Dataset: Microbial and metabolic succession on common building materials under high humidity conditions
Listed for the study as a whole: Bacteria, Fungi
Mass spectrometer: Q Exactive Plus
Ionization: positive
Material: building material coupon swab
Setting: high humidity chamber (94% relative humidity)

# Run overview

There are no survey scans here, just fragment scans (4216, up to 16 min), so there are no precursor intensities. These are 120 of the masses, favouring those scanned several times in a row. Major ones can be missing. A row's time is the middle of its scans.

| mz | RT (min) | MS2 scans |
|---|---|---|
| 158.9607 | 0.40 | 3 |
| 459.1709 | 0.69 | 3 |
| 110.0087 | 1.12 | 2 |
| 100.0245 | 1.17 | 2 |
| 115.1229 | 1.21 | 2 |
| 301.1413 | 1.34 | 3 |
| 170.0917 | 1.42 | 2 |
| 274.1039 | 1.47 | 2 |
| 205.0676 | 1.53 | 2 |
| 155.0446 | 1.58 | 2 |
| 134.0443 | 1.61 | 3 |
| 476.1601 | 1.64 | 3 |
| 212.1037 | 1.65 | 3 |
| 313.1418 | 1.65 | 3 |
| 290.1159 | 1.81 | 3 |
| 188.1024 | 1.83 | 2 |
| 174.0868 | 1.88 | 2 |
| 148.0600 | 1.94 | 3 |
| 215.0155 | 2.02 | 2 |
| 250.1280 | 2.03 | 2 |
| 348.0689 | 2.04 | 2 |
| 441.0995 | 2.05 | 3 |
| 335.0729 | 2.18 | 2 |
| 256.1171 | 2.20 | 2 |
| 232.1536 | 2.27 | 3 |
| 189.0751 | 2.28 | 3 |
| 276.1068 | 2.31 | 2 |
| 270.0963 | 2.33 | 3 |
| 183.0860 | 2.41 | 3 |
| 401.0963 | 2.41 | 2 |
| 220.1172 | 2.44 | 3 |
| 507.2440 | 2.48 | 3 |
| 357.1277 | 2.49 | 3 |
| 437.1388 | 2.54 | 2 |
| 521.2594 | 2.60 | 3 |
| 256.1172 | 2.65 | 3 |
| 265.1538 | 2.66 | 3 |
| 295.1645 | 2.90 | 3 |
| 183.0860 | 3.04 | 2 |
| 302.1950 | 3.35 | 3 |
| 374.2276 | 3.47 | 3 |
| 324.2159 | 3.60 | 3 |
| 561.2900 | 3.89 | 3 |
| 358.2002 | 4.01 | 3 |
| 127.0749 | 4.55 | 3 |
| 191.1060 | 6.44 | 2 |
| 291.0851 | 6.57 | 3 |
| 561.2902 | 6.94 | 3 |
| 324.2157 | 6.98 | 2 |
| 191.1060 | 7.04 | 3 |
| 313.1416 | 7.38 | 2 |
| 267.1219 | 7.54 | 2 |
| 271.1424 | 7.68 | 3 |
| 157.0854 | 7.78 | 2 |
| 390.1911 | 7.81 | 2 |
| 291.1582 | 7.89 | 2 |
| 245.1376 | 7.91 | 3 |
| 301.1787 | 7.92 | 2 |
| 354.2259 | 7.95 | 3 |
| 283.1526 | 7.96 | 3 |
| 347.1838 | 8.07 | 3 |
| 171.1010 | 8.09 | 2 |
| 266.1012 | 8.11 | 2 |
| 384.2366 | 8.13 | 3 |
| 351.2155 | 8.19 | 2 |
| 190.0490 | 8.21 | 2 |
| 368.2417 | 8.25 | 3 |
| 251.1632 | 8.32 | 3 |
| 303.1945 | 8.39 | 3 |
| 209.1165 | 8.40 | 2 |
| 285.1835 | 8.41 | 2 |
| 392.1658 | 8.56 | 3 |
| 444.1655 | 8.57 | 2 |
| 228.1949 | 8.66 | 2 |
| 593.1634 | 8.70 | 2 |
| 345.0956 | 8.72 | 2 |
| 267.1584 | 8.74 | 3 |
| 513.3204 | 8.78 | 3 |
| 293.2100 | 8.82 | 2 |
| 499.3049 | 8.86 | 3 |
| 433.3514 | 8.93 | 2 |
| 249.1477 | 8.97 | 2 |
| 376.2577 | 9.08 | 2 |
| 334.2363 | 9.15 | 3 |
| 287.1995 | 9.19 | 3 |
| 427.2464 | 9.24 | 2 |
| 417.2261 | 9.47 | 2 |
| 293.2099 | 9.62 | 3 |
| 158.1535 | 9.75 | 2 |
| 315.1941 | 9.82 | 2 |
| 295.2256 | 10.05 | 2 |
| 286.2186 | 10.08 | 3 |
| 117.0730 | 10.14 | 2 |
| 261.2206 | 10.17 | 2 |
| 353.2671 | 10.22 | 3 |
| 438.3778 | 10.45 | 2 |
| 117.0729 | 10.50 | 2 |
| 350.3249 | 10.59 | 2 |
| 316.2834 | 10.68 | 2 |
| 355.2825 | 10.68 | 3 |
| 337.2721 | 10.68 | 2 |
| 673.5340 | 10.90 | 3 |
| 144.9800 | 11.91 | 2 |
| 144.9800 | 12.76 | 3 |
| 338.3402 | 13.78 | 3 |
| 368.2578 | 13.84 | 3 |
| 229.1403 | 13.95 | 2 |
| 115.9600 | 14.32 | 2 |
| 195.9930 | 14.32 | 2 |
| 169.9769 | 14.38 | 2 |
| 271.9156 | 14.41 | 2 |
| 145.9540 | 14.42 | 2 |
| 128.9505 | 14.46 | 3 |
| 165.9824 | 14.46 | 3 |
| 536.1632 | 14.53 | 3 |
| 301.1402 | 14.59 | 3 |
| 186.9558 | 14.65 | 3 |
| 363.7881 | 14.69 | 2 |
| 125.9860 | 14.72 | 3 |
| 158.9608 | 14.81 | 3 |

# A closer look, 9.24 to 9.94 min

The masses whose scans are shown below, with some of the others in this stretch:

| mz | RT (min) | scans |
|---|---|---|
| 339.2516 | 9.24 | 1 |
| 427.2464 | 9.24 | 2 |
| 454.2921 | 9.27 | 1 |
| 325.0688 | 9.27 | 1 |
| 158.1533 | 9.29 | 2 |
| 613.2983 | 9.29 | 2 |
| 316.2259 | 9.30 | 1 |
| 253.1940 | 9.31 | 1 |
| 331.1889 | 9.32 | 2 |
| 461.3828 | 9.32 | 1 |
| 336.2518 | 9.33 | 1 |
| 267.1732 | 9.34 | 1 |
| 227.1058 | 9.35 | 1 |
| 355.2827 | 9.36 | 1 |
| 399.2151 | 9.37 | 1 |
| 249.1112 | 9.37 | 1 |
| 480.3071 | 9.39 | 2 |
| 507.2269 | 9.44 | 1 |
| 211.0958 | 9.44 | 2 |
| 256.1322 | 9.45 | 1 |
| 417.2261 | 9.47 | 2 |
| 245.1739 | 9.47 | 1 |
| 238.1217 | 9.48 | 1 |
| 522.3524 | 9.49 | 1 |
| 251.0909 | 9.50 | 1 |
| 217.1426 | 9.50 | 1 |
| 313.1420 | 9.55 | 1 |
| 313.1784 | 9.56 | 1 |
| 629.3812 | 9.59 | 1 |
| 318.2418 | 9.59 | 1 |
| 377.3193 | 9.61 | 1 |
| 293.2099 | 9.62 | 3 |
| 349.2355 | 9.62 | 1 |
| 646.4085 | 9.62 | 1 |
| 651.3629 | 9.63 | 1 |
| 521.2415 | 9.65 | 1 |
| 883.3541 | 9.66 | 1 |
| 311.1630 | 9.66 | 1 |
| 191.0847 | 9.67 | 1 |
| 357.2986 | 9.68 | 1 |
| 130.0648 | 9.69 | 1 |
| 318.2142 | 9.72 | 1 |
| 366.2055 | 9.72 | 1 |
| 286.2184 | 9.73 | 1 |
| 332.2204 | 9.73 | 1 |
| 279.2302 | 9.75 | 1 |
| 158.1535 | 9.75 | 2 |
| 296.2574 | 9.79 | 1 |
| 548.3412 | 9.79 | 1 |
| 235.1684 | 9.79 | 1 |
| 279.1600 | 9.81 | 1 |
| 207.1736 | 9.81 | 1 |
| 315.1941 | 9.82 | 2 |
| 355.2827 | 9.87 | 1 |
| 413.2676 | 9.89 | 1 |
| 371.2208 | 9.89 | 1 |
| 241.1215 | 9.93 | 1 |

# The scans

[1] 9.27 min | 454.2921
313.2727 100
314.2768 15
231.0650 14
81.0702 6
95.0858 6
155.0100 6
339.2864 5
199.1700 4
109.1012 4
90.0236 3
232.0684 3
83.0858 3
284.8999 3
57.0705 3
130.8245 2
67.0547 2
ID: [M+H]+ of LPE 16:0, C21H44NO7P (rule-based lipid annotation).
Peak formulas, by exact mass:
  313.2727 = C19H37O3+
  199.1700 = C12H23O2+
  155.0100 = C3H8O5P+
  109.1012 = C8H13+
  95.0858 = C7H11+
  81.0702 = C6H9+

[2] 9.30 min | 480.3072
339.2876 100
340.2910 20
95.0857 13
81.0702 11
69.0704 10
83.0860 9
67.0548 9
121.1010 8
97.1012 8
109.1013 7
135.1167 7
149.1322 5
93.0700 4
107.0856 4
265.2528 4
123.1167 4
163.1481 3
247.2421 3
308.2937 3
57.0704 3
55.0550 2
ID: Level 3: LPE 18:1 | C23H46NO7P | [M+H]+.
Peak formulas, by exact mass:
  149.1322 = C11H17+
  135.1167 = C10H15+
  121.1010 = C9H13+
  109.1013 = C8H13+
  97.1012 = C7H13+
  95.0857 = C7H11+
  93.0700 = C7H9+
  83.0860 = C6H11+
  81.0702 = C6H9+
  69.0704 = C5H9+
  67.0548 = C5H7+

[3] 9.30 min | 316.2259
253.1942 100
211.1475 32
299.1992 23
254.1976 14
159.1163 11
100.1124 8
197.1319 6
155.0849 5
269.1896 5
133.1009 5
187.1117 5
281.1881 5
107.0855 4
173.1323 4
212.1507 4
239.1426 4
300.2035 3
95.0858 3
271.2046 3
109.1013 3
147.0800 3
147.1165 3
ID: The ion is C20H30NO2+. (p = 1.00).
Peak formulas, by exact mass:
  299.1992 = C20H27O2+
  269.1896 = C19H25O+
  253.1942 = C19H25+
  211.1475 = C16H19+
  197.1319 = C15H17+
  187.1117 = C13H15O+
  159.1163 = C12H15+
  155.0849 = C12H11+
  133.1009 = C10H13+

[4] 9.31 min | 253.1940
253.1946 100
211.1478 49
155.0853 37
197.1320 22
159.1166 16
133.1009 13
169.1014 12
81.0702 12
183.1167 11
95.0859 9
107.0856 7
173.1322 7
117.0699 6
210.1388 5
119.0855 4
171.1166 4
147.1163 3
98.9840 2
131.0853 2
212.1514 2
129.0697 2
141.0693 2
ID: The ion is C19H25+. (p = 1.00).
Peak formulas, by exact mass:
  253.1946 = precursor
  211.1478 = C16H19+
  197.1320 = C15H17+
  183.1167 = C14H15+
  173.1322 = C13H17+
  171.1166 = C13H15+
  169.1014 = C13H13+
  159.1166 = C12H15+
  155.0853 = C12H11+
  147.1163 = C11H15+
  141.0693 = C11H9+
  133.1009 = C10H13+
  131.0853 = C10H11+
  129.0697 = C10H9+
  119.0855 = C9H11+
  117.0699 = C9H9+
  107.0856 = C8H11+
  95.0859 = C7H11+
  81.0702 = C6H9+

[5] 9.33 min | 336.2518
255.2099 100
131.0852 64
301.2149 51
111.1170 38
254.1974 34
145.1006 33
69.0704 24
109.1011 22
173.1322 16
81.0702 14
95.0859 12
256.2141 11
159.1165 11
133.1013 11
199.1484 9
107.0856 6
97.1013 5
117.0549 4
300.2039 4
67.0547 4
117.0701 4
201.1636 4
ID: Ion C20H34NO3+, likely [M+NH4]+ of C20H30O3; structure open. (p = 0.97).
Peak formulas, by exact mass:
  301.2149 = C20H29O2+
  255.2099 = C19H27+
  201.1636 = C15H21+
  173.1322 = C13H17+
  159.1165 = C12H15+
  145.1006 = C11H13+
  133.1013 = C10H13+
  131.0852 = C10H11+
  117.0701 = C9H9+
  117.0549 = C5H9O3+
  111.1170 = C8H15+
  109.1011 = C8H13+
  107.0856 = C8H11+
  97.1013 = C7H13+
  95.0859 = C7H11+
  81.0702 = C6H9+
  69.0704 = C5H9+
  67.0547 = C5H7+

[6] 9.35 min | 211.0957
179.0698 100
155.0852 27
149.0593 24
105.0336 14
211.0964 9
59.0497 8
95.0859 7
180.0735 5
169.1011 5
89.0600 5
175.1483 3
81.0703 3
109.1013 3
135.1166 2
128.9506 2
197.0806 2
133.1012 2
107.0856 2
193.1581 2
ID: Ion C11H15O4+, likely [M+H]+ of C11H14O4; structure open. (p = 0.97). Likely class: Benzene and substituted derivatives.
Peak formulas, by exact mass:
  211.0964 = precursor
  179.0698 = C10H11O3+
  149.0593 = C9H9O2+
  105.0336 = C7H5O+
  95.0859 = C7H11+
  89.0600 = C4H9O2+
  59.0497 = C3H7O+

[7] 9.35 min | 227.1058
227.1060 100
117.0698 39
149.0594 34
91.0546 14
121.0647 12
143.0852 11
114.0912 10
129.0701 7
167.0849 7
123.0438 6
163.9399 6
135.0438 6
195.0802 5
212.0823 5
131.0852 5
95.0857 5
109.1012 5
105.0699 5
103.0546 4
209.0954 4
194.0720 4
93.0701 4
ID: The ion is C15H15O2+. (p = 1.00).
Peak formulas, by exact mass:
  227.1060 = precursor
  212.0823 = C14H12O2+•
  209.0954 = C15H13O+
  195.0802 = C14H11O+
  194.0720 = C14H10O+•
  167.0849 = C13H11+
  149.0594 = C9H9O2+
  143.0852 = C11H11+
  135.0438 = C8H7O2+
  131.0852 = C10H11+
  129.0701 = C10H9+
  123.0438 = C7H7O2+
  121.0647 = C8H9O+
  117.0698 = C9H9+
  105.0699 = C8H9+
  103.0546 = C8H7+
  95.0857 = C7H11+
  93.0701 = C7H9+
  91.0546 = C7H7+

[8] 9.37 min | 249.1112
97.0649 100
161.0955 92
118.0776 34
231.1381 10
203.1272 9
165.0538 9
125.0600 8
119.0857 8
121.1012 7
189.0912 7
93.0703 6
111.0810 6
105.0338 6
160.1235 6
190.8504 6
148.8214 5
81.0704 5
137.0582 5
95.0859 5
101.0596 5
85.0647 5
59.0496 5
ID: The ion is C14H17O4+. (p = 0.98).
Peak formulas, by exact mass:
  189.0912 = C12H13O2+
  165.0538 = C9H9O3+
  161.0955 = C11H13O+
  125.0600 = C7H9O2+
  121.1012 = C9H13+
  119.0857 = C9H11+
  118.0776 = C9H10+•
  111.0810 = C7H11O+
  105.0338 = C7H5O+
  101.0596 = C5H9O2+
  97.0649 = C6H9O+
  95.0859 = C7H11+
  93.0703 = C7H9+
  85.0647 = C5H9O+
  81.0704 = C6H9+
  59.0496 = C3H7O+

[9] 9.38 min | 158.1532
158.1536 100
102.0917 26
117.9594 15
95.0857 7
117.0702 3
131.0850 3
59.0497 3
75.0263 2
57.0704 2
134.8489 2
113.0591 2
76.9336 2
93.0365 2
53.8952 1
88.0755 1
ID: Ion C9H20NO+, likely [M+H]+ of C9H19NO; structure open. (p = 0.94).
Peak formulas, by exact mass:
  158.1536 = precursor
  102.0917 = C5H12NO+
  95.0857 = C7H11+
  88.0755 = C4H10NO+
  59.0497 = C3H7O+
  57.0704 = C4H9+

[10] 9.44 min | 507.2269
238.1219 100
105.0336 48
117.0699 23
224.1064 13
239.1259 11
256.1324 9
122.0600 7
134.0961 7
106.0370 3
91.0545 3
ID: [M+H]+, C32H30N2O4, O=C(NC(COC(=O)C(Cc1ccccc1)NC(=O)c1ccccc1)Cc1ccccc1)c1ccccc1, Asperphenamate [level 2]. (Organic acids and derivatives > Carboxylic acids and derivatives).
Peak formulas, by exact mass:
  256.1324 = C16H18NO2+
  238.1219 = C16H16NO+ (*CC(Cc1ccccc1)NC(=O)c1ccccc1)
  224.1064 = C15H14NO+ (*C(Cc1ccccc1)NC(=O)c1ccccc1)
  134.0961 = C9H12N+
  122.0600 = C7H8NO+ (*NC(=O)c1ccccc1)
  117.0699 = C9H9+
  105.0336 = C7H5O+ benzoyl

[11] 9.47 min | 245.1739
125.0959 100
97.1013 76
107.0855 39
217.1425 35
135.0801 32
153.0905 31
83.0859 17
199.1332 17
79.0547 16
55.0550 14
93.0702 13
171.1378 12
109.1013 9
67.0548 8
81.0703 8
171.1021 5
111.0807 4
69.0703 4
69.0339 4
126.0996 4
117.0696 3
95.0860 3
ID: Putatively Diethyl azelate (C13H24O4, [M+H]+): CCOC(=O)CCCCCCCC(=O)OCC A positional isomer or stereoisomer could give the same spectrum. Class: Lipids and lipid-like molecules > Fatty Acyls.
Peak formulas, by exact mass:
  217.1425 = C11H21O4+
  199.1332 = C11H19O3+
  171.1378 = C10H19O2+ (*CCCCCCCC(=O)OCC)
  171.1021 = C9H15O3+
  125.0959 = C8H13O+
  117.0696 = C9H9+
  111.0807 = C7H11O+
  109.1013 = C8H13+
  107.0855 = C8H11+
  97.1013 = C7H13+
  93.0702 = C7H9+
  83.0859 = C6H11+
  81.0703 = C6H9+

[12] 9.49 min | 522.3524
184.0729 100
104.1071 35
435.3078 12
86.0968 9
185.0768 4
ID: [M+H]+ of LPC 18:1, C26H52NO7P (rule-based lipid annotation).
Peak formulas, by exact mass:
  184.0729 = C5H15NO4P+
  104.1071 = C5H14NO+
  86.0968 = C5H12N+

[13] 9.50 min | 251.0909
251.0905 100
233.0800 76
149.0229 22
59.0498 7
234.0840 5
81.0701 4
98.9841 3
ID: Ion C13H15O5+, likely [M+H]+ of C13H14O5; structure open. (p = 0.95).
Chance of each structure for C13H14O5 [M+H]+:
  Citrinin, CC1=c2c(C)c(O)c(C(=O)O)c(O)c2=COC1C 29%
  4-(1,3-benzodioxol-5-yl)-3,3-dimethyl-4-oxobutanoic acid, CC(C)(CC(=O)O)C(=O)c1ccc2c(c1)OCO2 5%
  4-(1,3-benzodioxol-5-yl)-2,3-dimethyl-4-oxobutanoic acid, CC(C(=O)O)C(C)C(=O)c1ccc2c(c1)OCO2 5%
  4-(1,3-benzodioxol-5-yl)-2,2-dimethyl-4-oxobutanoic acid, CC(C)(CC(=O)c1ccc2c(c1)OCO2)C(=O)O 5%
  other 56%
Peak formulas, by exact mass:
  251.0905 = precursor
  233.0800 = C13H13O4+
  149.0229 = C8H5O3+
  81.0701 = C6H9+
  59.0498 = C3H7O+

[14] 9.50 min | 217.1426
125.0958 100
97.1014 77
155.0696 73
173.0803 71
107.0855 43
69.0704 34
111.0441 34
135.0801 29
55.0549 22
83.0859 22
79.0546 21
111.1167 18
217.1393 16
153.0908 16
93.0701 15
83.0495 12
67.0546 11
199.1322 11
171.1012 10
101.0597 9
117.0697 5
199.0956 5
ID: The ion is C11H21O4+. (p = 1.00).
Peak formulas, by exact mass:
  199.1322 = C11H19O3+
  173.0803 = C8H13O4+
  171.1012 = C9H15O3+
  155.0696 = C8H11O3+
  153.0908 = C9H13O2+
  135.0801 = C9H11O+
  125.0958 = C8H13O+
  117.0697 = C9H9+
  111.1167 = C8H15+
  111.0441 = C6H7O2+
  107.0855 = C8H11+
  101.0597 = C5H9O2+
  97.1014 = C7H13+
  93.0701 = C7H9+
  83.0859 = C6H11+
  83.0495 = C5H7O+
  79.0546 = C6H7+
  69.0704 = C5H9+
  67.0546 = C5H7+
  55.0549 = C4H7+

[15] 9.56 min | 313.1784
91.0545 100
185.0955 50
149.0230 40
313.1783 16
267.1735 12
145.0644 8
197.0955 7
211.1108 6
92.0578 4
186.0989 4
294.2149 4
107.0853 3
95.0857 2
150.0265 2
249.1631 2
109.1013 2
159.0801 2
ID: The ion is C20H25O3+. (p = 1.00).
Peak formulas, by exact mass:
  313.1783 = precursor
  267.1735 = C19H23O+
  211.1108 = C15H15O+
  197.0955 = C14H13O+
  185.0955 = C13H13O+
  149.0230 = C8H5O3+
  145.0644 = C10H9O+
  91.0545 = C7H7+

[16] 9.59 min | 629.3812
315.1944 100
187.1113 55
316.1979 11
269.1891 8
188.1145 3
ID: The ion is C40H53O6+. (p = 0.96). Likely class: Prenol lipids.
Peak formulas, by exact mass:
  315.1944 = C20H27O3+
  269.1891 = C19H25O+
  187.1113 = C13H15O+

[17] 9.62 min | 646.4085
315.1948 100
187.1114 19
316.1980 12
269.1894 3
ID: [2M+NH4]+ of C20H26O3; a weak lead is CC(C)c1ccc2c(c1)C(=O)CC1C(C)(C(=O)O)CCCC21C or something close to it. Another ion of the same compound would help confirm this. (p = 0.64).
Peak formulas, by exact mass:
  315.1948 = C20H27O3+
  187.1114 = C13H15O+

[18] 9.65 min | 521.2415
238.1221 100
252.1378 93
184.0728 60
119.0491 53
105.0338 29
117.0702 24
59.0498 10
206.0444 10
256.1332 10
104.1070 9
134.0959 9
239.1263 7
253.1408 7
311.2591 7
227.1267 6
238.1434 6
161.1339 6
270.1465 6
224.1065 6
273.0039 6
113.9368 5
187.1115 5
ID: Fragments with one fitting formula: 134.0959 C9H12N+, 117.0702 C9H9+, 104.1070 C5H14NO+, 59.0498 C3H7O+. Candidate ion formulas, none certain: C25H37N4O6S+ 0.09. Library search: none.

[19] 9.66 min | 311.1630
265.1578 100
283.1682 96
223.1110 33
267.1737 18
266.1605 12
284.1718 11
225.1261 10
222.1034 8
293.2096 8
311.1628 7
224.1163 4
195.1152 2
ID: The ion is C20H23O3+. (p = 0.97).
Peak formulas, by exact mass:
  311.1628 = precursor
  283.1682 = C19H23O2+
  267.1737 = C19H23O+
  265.1578 = C19H21O+
  223.1110 = C16H15O+

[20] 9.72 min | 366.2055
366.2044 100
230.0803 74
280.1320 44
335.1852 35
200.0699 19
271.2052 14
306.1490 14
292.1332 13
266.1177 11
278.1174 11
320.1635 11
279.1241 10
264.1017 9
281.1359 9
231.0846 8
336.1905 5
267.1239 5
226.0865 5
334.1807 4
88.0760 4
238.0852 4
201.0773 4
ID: [M+H]+ of C23H27NO3; a weak lead is Leporin A, CC=CC1Oc2c(-c3ccccc3)cn(OC)c(=O)c2C2C(C)CCCC12 or something close to it. (p = 0.50).
Chance of each structure for C23H27NO3 [M+H]+:
  Leporin A, CC=CC1Oc2c(-c3ccccc3)cn(OC)c(=O)c2C2C(C)CCCC12 31%
  CC=CC1Oc2c(-c3ccccc3)cn(OC)c(=O)c2C2CC(C)CCC12 4%
  C=CC1(C)CC(C)=CC(C)C1c1c(O)c(-c2ccccc2)cn(OC)c1=O (in silico) 3%
  other 62%
Peak formulas, by exact mass:
  366.2044 = precursor
  334.1807 = C22H24NO2+
  320.1635 = C21H22NO2+
  306.1490 = C20H20NO2+
  292.1332 = C19H18NO2+
  280.1320 = C18H18NO2+
  279.1241 = C18H17NO2+•
  278.1174 = C18H16NO2+
  266.1177 = C17H16NO2+
  264.1017 = C17H14NO2+
  238.0852 = C15H12NO2+
  230.0803 = C13H12NO3+
  226.0865 = C14H12NO2+
  200.0699 = C12H10NO2+
  88.0760 = C4H10NO+

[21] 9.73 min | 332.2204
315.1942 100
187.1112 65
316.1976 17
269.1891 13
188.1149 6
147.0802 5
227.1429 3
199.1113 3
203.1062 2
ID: The ion is C20H30NO3+. (p = 0.98).
Peak formulas, by exact mass:
  315.1942 = C20H27O3+
  269.1891 = C19H25O+
  187.1112 = C13H15O+
  147.0802 = C10H11O+

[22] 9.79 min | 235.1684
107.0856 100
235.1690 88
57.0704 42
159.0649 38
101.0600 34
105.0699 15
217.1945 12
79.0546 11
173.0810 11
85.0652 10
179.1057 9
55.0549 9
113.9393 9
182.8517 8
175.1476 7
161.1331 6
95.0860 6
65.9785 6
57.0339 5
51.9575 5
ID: The ion is C15H23O2+. (p = 1.00).
Chance of each structure for C15H22O2 [M+H]+:
  Deca-4,6-diyn-1-yl 3-methylbutanoate, CCCC#CC#CCCCOC(=O)CC(C)C 8%
  8-tricyclo[5.2.1.02,6]dec-2(6)-enyl 2-methylbutanoate, CCC(C)C(=O)OC1CC2CC1C1=C2CCC1 7%
  other 85%
Peak formulas, by exact mass:
  235.1690 = precursor
  179.1057 = C11H15O2+
  175.1476 = C13H19+
  161.1331 = C12H17+
  107.0856 = C8H11+
  105.0699 = C8H9+
  101.0600 = C5H9O2+
  95.0860 = C7H11+
  85.0652 = C5H9O+
  79.0546 = C6H7+
  57.0704 = C4H9+
  57.0339 = C3H5O+
  55.0549 = C4H7+

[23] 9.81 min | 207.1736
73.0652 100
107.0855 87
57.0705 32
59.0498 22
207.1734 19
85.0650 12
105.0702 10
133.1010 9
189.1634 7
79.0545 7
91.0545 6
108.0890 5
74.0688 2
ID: The ion is C14H23O+. (p = 1.00).
Peak formulas, by exact mass:
  207.1734 = precursor
  189.1634 = C14H21+
  133.1010 = C10H13+
  107.0855 = C8H11+
  105.0702 = C8H9+
  91.0545 = C7H7+
  85.0650 = C5H9O+
  79.0545 = C6H7+
  73.0652 = C4H9O+
  59.0498 = C3H7O+
  57.0705 = C4H9+

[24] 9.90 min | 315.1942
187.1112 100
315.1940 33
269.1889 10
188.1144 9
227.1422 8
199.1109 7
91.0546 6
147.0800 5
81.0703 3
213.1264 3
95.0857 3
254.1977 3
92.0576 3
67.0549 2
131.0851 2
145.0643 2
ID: 1,4a-dimethyl-9-oxo-7-propan-2-yl-3,4,10,10a-tetrahydro-2H-phenanthrene-1-carboxylic acid, C20H26O3, [M+H]+, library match (level 2). SMILES CC(C)c1ccc2c(c1)C(=O)CC1C(C)(C(=O)O)CCCC21C. Belongs to Lipids and lipid-like molecules > Prenol lipids.
Peak formulas, by exact mass:
  315.1940 = precursor
  269.1889 = C19H25O+
  227.1422 = C16H19O+
  213.1264 = C15H17O+
  199.1109 = C14H15O+
  187.1112 = C13H15O+
  147.0800 = C10H11O+
  145.0643 = C10H9O+
  131.0851 = C10H11+

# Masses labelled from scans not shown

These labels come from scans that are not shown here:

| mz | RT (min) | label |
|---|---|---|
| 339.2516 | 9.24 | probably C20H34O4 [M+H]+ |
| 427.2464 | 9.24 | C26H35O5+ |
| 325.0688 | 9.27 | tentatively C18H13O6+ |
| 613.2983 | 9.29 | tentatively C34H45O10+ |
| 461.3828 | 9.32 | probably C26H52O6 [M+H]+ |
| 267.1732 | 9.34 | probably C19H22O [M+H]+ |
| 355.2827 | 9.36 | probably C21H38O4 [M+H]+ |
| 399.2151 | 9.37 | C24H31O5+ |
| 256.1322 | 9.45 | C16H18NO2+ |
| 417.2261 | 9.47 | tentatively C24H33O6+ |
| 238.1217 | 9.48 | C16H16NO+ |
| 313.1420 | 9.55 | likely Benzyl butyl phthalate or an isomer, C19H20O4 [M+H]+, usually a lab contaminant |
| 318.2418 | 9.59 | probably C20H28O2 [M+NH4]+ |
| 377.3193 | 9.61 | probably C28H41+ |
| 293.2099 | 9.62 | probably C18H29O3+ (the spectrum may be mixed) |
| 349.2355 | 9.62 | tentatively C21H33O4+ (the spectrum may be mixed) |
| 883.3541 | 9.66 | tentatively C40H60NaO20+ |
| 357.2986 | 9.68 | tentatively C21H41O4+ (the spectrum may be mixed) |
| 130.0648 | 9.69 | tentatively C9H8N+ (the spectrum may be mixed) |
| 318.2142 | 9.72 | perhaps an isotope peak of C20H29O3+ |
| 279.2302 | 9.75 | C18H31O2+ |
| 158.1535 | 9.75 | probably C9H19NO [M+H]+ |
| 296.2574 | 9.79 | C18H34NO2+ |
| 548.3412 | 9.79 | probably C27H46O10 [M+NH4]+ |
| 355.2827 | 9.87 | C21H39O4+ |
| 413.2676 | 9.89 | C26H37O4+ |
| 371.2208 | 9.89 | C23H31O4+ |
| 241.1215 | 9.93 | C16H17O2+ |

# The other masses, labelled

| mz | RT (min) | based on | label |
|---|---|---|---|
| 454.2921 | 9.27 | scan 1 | LPE 16:0, C21H44NO7P [M+H]+ |
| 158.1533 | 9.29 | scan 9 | probably C9H19NO [M+H]+ |
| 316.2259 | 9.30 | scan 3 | C20H30NO2+ |
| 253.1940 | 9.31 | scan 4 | C19H25+ |
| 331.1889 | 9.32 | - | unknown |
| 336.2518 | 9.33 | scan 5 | probably C20H30O3 [M+NH4]+ |
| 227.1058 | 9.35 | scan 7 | C15H15O2+ |
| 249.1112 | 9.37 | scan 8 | C14H17O4+ |
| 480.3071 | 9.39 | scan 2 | LPE 18:1, C23H46NO7P [M+H]+ |
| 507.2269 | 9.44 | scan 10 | putatively Asperphenamate, C32H30N2O4 [M+H]+ |
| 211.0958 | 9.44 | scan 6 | probably C11H14O4 [M+H]+ |
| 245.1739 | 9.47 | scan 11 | putatively Diethyl azelate, C13H24O4 [M+H]+, usually a lab contaminant |
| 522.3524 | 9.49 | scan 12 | LPC 18:1, C26H52NO7P [M+H]+ |
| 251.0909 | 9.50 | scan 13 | probably C13H14O5 [M+H]+ |
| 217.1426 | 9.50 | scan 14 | C11H21O4+ |
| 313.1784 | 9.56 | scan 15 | C20H25O3+ |
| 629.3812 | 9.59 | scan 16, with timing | probably [2M+H]+ of the molecule that gives 646.4085 (tentatively CC(C)c1ccc2c(c1)C(=O)CC1C(C)(C(=O)O)CCCC21C or an isomer) |
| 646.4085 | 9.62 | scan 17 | tentatively CC(C)c1ccc2c(c1)C(=O)CC1C(C)(C(=O)O)CCCC21C or an isomer, C20H26O3 [2M+NH4]+ |
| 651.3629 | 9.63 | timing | probably [2M+Na]+ of the molecule that gives 646.4085 (tentatively CC(C)c1ccc2c(c1)C(=O)CC1C(C)(C(=O)O)CCCC21C or an isomer) |
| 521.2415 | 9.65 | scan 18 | unknown |
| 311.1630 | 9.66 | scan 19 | C20H23O3+ |
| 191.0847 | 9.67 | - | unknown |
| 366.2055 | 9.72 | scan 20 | tentatively Leporin A or an isomer, C23H27NO3 [M+H]+ |
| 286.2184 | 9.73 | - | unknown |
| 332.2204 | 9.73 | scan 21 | C20H30NO3+ |
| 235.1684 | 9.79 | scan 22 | C15H23O2+ |
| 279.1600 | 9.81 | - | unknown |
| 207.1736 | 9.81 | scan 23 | C14H23O+ |
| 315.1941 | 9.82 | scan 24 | putatively 1,4a-dimethyl-9-oxo-7-propan-2-yl-3,4,10,10a-tetrahydro-2H-phenanthrene-1-carboxylic acid, C20H26O3 [M+H]+ |

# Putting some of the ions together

- At 9.62 min, 3 masses probably come from one molecule, tentatively CC(C)c1ccc2c(c1)C(=O)CC1C(C)(C(=O)O)CCCC21C or an isomer (C20H26O3): 646.4085 [2M+NH4]+, 629.3812 [2M+H]+ and 651.3629 [2M+Na]+.